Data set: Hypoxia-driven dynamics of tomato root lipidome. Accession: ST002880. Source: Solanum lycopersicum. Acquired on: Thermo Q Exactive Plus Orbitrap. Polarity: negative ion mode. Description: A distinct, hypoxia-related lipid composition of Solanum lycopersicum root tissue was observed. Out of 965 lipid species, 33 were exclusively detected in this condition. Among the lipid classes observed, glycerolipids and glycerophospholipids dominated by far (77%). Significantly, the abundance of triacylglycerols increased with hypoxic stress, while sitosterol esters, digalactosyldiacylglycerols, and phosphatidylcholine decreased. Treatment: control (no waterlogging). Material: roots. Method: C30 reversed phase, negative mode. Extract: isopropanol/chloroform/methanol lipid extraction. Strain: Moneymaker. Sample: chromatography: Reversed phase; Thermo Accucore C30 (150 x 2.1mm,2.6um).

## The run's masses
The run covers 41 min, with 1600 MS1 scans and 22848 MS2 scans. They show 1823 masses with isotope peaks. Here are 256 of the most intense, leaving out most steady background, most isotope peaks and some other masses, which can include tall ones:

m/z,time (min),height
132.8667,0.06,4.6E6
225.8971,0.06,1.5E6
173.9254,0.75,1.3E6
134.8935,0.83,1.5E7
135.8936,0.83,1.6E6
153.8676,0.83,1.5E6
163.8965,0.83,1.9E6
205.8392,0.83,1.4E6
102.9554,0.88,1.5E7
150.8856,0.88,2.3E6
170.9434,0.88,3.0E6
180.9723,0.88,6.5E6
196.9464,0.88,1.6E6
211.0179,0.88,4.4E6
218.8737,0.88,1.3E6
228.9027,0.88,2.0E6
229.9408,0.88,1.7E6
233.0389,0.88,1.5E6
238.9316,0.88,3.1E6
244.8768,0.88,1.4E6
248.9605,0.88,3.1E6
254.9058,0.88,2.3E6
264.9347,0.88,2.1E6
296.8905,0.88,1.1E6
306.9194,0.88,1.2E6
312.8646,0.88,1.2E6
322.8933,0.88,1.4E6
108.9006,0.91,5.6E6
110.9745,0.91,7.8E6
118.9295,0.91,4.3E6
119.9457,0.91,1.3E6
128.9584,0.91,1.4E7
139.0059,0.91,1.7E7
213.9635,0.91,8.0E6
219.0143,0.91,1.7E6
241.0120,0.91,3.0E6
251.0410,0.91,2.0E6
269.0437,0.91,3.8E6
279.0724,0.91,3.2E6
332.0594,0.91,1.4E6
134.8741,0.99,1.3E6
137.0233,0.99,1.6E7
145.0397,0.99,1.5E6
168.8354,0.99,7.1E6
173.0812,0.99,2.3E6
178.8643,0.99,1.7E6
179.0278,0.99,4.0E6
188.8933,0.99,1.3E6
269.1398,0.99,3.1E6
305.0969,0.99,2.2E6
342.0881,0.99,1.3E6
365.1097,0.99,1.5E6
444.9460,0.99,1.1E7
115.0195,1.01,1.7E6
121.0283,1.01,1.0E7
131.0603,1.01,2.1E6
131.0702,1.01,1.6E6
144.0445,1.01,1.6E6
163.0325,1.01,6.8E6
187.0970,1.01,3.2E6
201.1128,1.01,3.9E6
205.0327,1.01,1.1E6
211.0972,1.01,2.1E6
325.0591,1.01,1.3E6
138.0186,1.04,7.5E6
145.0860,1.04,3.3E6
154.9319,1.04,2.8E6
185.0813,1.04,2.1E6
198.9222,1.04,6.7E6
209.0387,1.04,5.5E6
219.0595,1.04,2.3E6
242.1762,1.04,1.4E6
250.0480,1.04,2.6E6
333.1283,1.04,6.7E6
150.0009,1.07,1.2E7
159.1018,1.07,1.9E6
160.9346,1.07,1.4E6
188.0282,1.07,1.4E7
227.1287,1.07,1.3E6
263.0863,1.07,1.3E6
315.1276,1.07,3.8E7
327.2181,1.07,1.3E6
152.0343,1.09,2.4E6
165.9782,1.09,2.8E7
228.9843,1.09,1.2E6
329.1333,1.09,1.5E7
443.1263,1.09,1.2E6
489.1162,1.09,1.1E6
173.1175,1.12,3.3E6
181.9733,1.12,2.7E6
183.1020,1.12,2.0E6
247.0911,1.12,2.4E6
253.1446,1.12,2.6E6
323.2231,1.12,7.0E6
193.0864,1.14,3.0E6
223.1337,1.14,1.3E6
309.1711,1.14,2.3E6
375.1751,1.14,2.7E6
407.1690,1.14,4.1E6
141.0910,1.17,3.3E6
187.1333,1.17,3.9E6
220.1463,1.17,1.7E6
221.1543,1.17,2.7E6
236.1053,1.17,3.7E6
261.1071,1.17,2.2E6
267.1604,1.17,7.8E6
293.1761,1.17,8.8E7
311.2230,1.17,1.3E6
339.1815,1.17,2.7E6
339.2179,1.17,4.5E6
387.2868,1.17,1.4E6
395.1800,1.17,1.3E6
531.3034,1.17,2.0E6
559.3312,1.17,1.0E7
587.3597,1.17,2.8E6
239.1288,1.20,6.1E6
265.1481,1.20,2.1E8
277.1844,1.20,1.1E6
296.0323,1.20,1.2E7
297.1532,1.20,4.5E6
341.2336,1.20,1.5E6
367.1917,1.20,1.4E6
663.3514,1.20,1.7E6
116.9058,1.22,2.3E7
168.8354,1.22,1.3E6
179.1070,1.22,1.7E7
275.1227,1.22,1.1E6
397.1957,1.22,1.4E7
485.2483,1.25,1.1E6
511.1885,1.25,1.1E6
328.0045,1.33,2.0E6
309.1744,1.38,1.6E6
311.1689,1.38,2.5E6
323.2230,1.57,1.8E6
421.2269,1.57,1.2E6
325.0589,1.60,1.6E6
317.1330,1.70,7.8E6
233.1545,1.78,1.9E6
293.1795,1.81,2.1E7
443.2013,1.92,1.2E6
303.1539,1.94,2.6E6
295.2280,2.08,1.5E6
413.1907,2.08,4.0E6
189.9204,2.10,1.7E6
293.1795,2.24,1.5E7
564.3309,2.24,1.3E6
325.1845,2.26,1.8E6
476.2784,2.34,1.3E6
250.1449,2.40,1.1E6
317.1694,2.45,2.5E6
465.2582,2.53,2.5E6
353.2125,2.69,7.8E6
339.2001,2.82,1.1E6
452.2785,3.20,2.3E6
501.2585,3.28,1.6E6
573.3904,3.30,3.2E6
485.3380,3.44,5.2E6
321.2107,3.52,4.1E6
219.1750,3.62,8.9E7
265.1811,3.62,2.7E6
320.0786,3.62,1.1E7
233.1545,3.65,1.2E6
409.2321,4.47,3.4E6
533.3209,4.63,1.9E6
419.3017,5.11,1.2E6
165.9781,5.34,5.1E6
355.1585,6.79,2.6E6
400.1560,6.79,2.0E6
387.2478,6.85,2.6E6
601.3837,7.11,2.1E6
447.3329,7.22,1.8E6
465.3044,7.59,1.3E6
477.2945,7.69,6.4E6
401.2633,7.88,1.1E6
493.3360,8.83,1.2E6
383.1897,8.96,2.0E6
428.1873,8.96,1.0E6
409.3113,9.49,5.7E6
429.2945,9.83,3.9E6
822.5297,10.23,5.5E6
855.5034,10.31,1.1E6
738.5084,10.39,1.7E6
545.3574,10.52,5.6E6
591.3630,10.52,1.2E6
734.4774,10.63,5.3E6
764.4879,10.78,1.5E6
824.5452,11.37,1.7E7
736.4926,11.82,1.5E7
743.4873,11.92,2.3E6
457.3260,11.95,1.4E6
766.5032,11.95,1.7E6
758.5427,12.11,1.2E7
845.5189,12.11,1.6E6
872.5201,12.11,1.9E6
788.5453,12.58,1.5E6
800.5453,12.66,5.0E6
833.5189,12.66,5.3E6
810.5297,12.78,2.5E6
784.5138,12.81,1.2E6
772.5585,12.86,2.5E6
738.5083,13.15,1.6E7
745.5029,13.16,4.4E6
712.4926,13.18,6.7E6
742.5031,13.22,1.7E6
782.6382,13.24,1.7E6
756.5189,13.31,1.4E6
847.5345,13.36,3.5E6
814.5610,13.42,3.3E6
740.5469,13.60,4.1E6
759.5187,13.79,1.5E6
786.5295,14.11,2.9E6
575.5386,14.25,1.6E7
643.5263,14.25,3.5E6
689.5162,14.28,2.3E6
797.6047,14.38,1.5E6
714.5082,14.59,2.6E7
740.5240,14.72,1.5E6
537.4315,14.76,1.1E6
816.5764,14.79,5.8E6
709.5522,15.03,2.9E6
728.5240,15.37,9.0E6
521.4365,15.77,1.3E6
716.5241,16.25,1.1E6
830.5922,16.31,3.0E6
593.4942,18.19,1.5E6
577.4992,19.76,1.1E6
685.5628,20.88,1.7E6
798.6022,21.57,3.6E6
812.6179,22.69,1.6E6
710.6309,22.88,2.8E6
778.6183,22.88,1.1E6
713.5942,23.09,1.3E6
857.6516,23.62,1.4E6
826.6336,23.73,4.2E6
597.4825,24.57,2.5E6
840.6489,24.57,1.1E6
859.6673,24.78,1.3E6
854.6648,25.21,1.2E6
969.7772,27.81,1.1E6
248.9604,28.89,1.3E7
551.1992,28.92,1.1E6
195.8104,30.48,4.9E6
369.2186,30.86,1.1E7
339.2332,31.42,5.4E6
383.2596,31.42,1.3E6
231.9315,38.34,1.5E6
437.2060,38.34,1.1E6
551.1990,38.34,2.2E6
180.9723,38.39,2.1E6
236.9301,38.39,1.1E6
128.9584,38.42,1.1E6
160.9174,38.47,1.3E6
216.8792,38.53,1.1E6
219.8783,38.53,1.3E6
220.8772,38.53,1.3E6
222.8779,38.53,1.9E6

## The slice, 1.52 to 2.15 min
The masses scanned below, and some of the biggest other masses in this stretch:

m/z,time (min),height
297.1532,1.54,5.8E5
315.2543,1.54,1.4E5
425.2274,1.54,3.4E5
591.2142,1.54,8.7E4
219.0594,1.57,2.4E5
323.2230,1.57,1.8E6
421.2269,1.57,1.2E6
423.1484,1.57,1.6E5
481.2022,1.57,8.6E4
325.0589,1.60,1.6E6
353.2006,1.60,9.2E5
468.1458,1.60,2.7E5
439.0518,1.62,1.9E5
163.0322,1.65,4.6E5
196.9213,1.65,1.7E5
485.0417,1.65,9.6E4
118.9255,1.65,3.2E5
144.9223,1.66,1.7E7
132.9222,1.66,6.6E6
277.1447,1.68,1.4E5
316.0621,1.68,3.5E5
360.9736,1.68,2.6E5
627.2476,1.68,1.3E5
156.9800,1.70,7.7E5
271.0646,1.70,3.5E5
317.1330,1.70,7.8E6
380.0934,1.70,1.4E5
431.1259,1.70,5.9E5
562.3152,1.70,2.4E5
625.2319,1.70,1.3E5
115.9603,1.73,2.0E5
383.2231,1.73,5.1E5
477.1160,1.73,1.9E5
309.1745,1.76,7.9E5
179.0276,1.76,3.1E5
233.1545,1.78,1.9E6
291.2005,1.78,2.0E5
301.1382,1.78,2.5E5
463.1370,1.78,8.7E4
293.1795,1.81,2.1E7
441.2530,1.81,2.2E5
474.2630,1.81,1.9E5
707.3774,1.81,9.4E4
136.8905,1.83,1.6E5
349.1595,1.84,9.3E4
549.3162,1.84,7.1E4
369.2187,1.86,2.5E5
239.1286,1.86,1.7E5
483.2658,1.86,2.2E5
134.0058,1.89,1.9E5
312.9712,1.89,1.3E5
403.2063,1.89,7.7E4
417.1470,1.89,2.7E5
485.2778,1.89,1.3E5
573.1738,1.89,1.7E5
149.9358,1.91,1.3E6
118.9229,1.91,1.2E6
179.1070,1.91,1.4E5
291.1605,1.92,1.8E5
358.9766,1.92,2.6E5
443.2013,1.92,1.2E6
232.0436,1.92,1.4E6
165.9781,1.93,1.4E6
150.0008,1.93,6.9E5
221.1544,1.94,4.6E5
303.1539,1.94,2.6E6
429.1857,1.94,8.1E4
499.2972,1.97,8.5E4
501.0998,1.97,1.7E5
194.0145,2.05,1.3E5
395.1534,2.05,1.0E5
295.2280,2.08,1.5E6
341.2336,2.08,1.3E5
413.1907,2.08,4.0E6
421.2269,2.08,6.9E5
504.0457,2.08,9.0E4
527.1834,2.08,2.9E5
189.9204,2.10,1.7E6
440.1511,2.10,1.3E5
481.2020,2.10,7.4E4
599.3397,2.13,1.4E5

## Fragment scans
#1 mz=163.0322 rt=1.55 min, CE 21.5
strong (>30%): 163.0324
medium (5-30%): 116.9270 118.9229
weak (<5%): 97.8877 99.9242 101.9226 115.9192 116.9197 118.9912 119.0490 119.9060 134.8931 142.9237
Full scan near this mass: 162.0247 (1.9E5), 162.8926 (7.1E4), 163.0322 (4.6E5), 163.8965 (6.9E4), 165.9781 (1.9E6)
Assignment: Likely inorganic or metal-containing ion.

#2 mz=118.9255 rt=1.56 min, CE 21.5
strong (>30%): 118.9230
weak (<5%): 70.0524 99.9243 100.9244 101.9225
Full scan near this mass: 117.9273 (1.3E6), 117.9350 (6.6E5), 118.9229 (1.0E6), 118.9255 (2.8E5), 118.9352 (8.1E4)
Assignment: Likely inorganic or metal-containing ion.

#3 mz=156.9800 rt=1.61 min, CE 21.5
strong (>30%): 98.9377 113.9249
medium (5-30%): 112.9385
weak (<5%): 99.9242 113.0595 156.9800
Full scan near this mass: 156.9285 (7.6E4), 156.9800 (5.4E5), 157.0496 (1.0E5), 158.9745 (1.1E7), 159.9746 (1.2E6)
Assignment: Likely inorganic or metal-containing ion.

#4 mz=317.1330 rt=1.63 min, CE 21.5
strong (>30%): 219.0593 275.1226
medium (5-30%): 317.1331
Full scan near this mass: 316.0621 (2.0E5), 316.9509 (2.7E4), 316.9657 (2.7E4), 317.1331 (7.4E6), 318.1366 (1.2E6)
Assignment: Likely formula C17H22N2O2S ([M-H]-, ion C17H21N2O2S-).
Peaks:
317.1331: C17H21N2O2S- precursor
275.1226: C15H19N2OS- loss of C2H2O
219.0593: C11H11N2OS- loss of C6H10O

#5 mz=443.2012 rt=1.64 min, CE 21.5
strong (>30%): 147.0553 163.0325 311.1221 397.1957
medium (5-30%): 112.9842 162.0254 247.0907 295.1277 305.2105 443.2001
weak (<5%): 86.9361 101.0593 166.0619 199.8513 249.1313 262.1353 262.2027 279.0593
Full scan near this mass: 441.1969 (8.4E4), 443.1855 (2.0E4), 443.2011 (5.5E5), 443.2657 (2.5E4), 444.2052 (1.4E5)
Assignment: Ion formula probably C24H31N2O4S-.

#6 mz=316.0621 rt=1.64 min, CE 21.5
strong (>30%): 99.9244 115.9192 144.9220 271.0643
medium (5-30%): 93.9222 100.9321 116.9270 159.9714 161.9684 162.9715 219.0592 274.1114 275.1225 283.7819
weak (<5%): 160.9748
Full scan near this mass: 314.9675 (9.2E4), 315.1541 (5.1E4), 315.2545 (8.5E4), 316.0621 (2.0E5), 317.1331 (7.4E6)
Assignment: Likely inorganic or metal-containing ion.

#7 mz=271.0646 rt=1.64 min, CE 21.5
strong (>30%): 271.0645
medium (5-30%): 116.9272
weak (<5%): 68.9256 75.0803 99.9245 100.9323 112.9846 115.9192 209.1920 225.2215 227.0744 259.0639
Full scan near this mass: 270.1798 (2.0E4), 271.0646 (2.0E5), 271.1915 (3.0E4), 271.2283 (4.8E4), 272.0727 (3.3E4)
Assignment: Likely inorganic or metal-containing ion.

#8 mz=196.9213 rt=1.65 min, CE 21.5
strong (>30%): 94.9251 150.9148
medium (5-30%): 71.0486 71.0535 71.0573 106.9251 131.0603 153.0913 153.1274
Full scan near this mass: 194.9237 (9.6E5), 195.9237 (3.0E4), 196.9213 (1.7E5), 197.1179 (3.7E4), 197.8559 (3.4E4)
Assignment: Likely inorganic or metal-containing ion.

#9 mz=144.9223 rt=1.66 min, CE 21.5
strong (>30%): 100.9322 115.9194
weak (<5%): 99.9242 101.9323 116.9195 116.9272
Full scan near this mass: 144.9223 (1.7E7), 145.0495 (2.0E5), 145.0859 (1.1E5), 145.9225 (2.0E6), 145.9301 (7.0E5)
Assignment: Likely inorganic or metal-containing ion.

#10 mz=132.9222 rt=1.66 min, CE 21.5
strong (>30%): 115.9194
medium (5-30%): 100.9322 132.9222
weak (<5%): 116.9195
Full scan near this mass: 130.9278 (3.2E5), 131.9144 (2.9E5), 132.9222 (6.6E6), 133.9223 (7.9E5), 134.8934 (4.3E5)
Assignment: Likely inorganic or metal-containing ion. This scan alone may not settle the call.

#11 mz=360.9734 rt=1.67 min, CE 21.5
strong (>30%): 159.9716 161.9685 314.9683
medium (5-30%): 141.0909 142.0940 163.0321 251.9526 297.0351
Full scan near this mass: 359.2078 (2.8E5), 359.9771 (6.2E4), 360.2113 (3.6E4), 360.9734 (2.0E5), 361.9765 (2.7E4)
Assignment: Composition C14H10Cl3N2O3-; not identified further. The selected precursor is its M+2 isotope peak.

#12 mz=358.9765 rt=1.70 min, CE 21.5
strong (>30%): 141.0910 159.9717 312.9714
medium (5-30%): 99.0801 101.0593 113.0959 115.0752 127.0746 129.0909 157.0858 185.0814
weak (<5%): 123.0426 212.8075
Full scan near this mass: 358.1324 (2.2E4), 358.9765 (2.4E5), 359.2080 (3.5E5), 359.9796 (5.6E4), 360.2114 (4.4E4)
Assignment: Ion formula probably C14H10Cl3N2O3-. The spectrum may be mixed.

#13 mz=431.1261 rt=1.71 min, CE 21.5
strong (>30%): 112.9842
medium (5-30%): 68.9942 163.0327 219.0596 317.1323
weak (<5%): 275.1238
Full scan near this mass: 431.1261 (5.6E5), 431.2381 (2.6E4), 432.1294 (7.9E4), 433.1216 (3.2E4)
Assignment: Appears at about the same time as scan 4, and the two masses fit one molecule, C17H22N2O2S, as [M-H]- there and [M+CF3COO]- here. So this ion is probably C19H22F3N2O4S-.

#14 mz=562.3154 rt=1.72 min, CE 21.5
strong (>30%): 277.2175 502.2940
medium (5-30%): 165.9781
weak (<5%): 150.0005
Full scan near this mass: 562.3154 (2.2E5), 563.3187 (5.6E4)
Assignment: LPC 18:3, C26H48NO7P, [M+HCOO]-; lysophosphatidylcholine by its class-specific fragments.
Peaks:
502.2940: C25H45NO7P- loss of C2H4O2
277.2175: C18H29O2-

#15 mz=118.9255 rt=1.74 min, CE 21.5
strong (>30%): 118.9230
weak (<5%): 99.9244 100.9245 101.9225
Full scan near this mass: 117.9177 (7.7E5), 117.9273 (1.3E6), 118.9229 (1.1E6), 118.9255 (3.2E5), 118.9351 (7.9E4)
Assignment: Likely inorganic or metal-containing ion.

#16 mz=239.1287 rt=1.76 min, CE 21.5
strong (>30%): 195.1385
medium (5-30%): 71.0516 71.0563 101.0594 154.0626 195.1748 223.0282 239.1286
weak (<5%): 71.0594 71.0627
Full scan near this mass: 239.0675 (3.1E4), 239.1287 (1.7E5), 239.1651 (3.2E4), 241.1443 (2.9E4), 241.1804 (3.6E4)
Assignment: Likely formula C13H20O4 ([M-H]-, ion C13H19O4-). This scan alone may not settle the call.
Peaks:
239.1286: C13H19O4- precursor
195.1385: C12H19O2- loss of CO2
154.0626: C8H10O3-•

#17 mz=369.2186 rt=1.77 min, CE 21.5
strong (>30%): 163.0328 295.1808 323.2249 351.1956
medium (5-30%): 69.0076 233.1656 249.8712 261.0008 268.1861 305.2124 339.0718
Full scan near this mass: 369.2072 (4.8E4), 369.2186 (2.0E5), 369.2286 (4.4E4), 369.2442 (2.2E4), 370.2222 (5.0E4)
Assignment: Ion formula probably C22H29N2O3-. This scan alone may not settle the call.

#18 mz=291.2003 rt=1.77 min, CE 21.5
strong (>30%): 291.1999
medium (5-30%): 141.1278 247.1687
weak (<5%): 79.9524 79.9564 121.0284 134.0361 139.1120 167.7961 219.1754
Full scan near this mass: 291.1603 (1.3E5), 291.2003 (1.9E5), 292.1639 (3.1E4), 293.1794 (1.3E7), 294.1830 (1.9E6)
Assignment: Ion formula probably C15H31O3S-.

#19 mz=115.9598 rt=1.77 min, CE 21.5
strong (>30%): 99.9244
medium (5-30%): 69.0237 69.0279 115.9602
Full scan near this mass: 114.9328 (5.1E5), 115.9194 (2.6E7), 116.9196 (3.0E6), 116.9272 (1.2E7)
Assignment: Likely inorganic or metal-containing ion. This scan alone may not settle the call. The spectrum may be mixed.

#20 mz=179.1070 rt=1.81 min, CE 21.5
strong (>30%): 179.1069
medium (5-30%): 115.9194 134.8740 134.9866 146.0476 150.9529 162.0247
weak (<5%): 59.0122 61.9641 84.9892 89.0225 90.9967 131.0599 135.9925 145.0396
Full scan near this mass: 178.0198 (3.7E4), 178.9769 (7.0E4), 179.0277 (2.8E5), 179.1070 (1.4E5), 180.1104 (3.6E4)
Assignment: Likely inorganic or metal-containing ion. This scan alone may not settle the call. The spectrum may be mixed.

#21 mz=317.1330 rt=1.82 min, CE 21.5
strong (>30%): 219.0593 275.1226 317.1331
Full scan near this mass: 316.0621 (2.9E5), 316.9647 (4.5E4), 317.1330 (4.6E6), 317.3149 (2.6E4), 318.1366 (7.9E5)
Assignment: Likely formula C17H22N2O2S ([M-H]-, ion C17H21N2O2S-).
Peaks:
317.1331: C17H21N2O2S- precursor
275.1226: C15H19N2OS- loss of C2H2O
219.0593: C11H11N2OS- loss of C6H10O

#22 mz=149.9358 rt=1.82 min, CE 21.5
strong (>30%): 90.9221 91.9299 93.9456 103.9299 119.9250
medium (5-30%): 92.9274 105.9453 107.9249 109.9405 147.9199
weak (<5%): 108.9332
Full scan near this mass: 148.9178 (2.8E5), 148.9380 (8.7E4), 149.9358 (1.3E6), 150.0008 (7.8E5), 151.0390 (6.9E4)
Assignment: Likely inorganic or metal-containing ion.

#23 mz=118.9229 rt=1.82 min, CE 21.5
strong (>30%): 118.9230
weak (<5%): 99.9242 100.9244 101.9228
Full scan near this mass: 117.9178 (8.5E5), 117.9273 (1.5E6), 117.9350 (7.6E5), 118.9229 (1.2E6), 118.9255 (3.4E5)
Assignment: Likely inorganic or metal-containing ion.

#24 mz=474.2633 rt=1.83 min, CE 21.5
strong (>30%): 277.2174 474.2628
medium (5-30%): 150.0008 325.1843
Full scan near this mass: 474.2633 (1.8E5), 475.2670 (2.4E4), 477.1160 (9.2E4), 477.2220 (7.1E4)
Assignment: Level 3: LPE 18:3 | C23H42NO7P | [M-H]-.
Peaks:
474.2628: C23H41NO7P- precursor
277.2174: C18H29O2-

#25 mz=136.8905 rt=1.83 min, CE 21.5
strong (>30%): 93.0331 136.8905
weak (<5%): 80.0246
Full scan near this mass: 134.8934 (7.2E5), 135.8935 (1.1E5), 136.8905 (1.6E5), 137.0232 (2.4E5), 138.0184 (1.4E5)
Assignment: Likely inorganic or metal-containing ion. This scan alone may not settle the call. The spectrum may be mixed.

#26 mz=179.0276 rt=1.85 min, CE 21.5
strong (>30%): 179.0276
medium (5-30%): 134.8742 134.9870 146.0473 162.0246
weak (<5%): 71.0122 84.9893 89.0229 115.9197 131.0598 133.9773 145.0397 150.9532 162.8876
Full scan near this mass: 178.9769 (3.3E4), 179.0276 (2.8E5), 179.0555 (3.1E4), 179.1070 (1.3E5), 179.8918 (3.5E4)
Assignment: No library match. No confident formula. Mass differences fit H2S to 145.0397.

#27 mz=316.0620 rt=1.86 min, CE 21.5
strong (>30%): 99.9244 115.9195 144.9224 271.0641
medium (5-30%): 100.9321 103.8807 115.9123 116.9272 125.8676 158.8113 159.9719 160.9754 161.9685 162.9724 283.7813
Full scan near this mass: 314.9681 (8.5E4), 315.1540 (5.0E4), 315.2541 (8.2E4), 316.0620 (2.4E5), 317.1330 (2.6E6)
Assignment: Likely inorganic or metal-containing ion.

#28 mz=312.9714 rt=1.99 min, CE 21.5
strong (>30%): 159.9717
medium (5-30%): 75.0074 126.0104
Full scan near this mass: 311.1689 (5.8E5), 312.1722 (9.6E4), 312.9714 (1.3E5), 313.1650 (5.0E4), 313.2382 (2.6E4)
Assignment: [M-H]- of C13H9Cl3N2O, probably Triclocarban, O=C(Nc1ccc(Cl)cc1)Nc1ccc(Cl)c(Cl)c1.
Peaks:
159.9717: C6H4Cl2N- from *Nc1ccc(Cl)c(Cl)c1
Candidates for C13H9Cl3N2O [M-H]-, with the chance of each:
0.87 Triclocarban, O=C(Nc1ccc(Cl)cc1)Nc1ccc(Cl)c(Cl)c1
0.13 none of these

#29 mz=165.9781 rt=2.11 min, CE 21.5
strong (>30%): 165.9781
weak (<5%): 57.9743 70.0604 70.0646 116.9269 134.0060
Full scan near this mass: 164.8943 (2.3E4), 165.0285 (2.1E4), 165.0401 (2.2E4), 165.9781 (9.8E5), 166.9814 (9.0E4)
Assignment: Likely inorganic or metal-containing ion. This scan alone may not settle the call.

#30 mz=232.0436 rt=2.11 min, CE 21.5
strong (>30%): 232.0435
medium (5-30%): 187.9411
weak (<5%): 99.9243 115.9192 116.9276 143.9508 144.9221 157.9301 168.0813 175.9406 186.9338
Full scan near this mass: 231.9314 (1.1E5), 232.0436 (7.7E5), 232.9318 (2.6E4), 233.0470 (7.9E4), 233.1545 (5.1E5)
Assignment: Likely inorganic or metal-containing ion.

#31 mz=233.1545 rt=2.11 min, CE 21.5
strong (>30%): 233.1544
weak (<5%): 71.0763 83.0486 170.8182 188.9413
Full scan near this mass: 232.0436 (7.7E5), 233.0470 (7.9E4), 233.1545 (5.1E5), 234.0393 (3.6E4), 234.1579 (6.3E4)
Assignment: Ion formula probably C15H21O2-. Possibly formed in the source.

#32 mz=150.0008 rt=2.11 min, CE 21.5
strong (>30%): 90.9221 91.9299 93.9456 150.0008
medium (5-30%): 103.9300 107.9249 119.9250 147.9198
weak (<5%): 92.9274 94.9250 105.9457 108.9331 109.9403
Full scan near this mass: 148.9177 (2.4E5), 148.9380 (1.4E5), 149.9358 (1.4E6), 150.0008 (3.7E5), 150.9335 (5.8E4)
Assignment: Likely inorganic or metal-containing ion. The spectrum may be mixed.

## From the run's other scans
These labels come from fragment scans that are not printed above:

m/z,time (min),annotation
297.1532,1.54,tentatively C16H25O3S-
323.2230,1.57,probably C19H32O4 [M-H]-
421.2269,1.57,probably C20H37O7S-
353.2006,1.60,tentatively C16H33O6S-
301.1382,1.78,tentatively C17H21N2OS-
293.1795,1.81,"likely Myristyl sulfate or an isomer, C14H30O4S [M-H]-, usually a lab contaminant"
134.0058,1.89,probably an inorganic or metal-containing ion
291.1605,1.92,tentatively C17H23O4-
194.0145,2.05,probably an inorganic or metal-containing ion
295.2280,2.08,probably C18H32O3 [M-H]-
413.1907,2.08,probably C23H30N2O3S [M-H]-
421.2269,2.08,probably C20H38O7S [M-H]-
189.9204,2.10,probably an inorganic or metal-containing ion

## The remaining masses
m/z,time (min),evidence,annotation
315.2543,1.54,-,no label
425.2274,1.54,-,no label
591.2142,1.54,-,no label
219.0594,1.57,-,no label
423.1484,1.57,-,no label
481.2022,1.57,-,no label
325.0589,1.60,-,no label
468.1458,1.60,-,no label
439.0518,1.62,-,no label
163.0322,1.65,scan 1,probably an inorganic or metal-containing ion
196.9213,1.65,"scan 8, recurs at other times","probably an inorganic or metal-containing ion (perhaps background, or a peak's tail)"
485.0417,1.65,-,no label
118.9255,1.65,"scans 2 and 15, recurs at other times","probably an inorganic or metal-containing ion (perhaps background, or a peak's tail)"
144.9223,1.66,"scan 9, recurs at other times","probably an inorganic or metal-containing ion (perhaps background, or a peak's tail)"
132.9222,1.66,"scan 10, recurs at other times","probably an inorganic or metal-containing ion (perhaps background, or a peak's tail)"
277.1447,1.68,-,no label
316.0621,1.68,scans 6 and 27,probably an inorganic or metal-containing ion
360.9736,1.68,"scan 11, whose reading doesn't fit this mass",no label
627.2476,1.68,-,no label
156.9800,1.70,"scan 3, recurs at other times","probably an inorganic or metal-containing ion (perhaps background, or a peak's tail)"
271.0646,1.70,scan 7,probably an inorganic or metal-containing ion
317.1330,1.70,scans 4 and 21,probably C17H22N2O2S [M-H]-
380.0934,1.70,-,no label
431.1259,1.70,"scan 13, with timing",probably [M+CF3COO]- of the molecule that gives 317.1330 (C17H22N2O2S)
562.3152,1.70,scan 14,"LPC 18:3, C26H48NO7P [M+HCOO]-"
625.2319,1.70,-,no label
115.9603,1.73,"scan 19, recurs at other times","probably an inorganic or metal-containing ion (perhaps background, or a peak's tail)"
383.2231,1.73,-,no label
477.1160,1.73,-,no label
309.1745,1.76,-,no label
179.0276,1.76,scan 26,no label
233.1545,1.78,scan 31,tentatively C15H21O2-
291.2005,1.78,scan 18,tentatively C15H31O3S-
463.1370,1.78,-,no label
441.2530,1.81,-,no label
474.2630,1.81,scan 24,"LPE 18:3, C23H42NO7P [M-H]-"
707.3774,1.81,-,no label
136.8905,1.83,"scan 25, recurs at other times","probably an inorganic or metal-containing ion (perhaps background, or a peak's tail)"
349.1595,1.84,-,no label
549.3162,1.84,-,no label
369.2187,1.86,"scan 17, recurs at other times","tentatively C22H29N2O3- (perhaps background, or a peak's tail)"
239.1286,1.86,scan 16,probably C13H20O4 [M-H]-
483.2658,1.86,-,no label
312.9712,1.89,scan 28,"likely Triclocarban, C13H9Cl3N2O [M-H]-, usually a lab contaminant"
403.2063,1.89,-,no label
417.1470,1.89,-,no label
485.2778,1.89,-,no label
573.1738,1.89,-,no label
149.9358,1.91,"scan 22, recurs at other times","probably an inorganic or metal-containing ion (perhaps background, or a peak's tail)"
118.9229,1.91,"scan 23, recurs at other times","probably an inorganic or metal-containing ion (perhaps background, or a peak's tail)"
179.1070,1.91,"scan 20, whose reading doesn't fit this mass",no label
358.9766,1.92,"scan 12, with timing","probably [M+HCOO]- of the molecule that gives 312.9712 (likely Triclocarban), usually a lab contaminant"
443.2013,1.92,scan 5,tentatively C24H31N2O4S-
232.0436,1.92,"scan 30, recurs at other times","probably an inorganic or metal-containing ion (perhaps background, or a peak's tail)"
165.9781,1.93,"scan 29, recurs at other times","probably an inorganic or metal-containing ion (perhaps background, or a peak's tail)"
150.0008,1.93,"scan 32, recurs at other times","probably an inorganic or metal-containing ion (perhaps background, or a peak's tail)"
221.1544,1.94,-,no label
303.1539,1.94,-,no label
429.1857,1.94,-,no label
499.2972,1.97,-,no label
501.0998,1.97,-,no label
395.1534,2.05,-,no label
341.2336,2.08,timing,probably [M+HCOO]- of the molecule that gives 295.2280 (C18H32O3)
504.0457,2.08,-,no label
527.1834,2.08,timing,probably [M+CF3COO]- of the molecule that gives 413.1907 (C23H30N2O3S)
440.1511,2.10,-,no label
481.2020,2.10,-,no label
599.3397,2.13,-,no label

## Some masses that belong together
- At 1.70 min, 2 masses probably come from one molecule, C17H22N2O2S: 317.1330 [M-H]- and 431.1259 [M+CF3COO]-.
- At 1.89 min, 2 masses probably come from one molecule, likely Triclocarban (C13H9Cl3N2O), usually a lab contaminant: 312.9712 [M-H]- and 358.9766 [M+HCOO]-.
- At 2.08 min, 2 masses probably come from one molecule, C23H30N2O3S: 413.1907 [M-H]- and 527.1834 [M+CF3COO]-.
- At 2.08 min, 2 masses probably come from one molecule, C18H32O3: 295.2280 [M-H]- and 341.2336 [M+HCOO]-.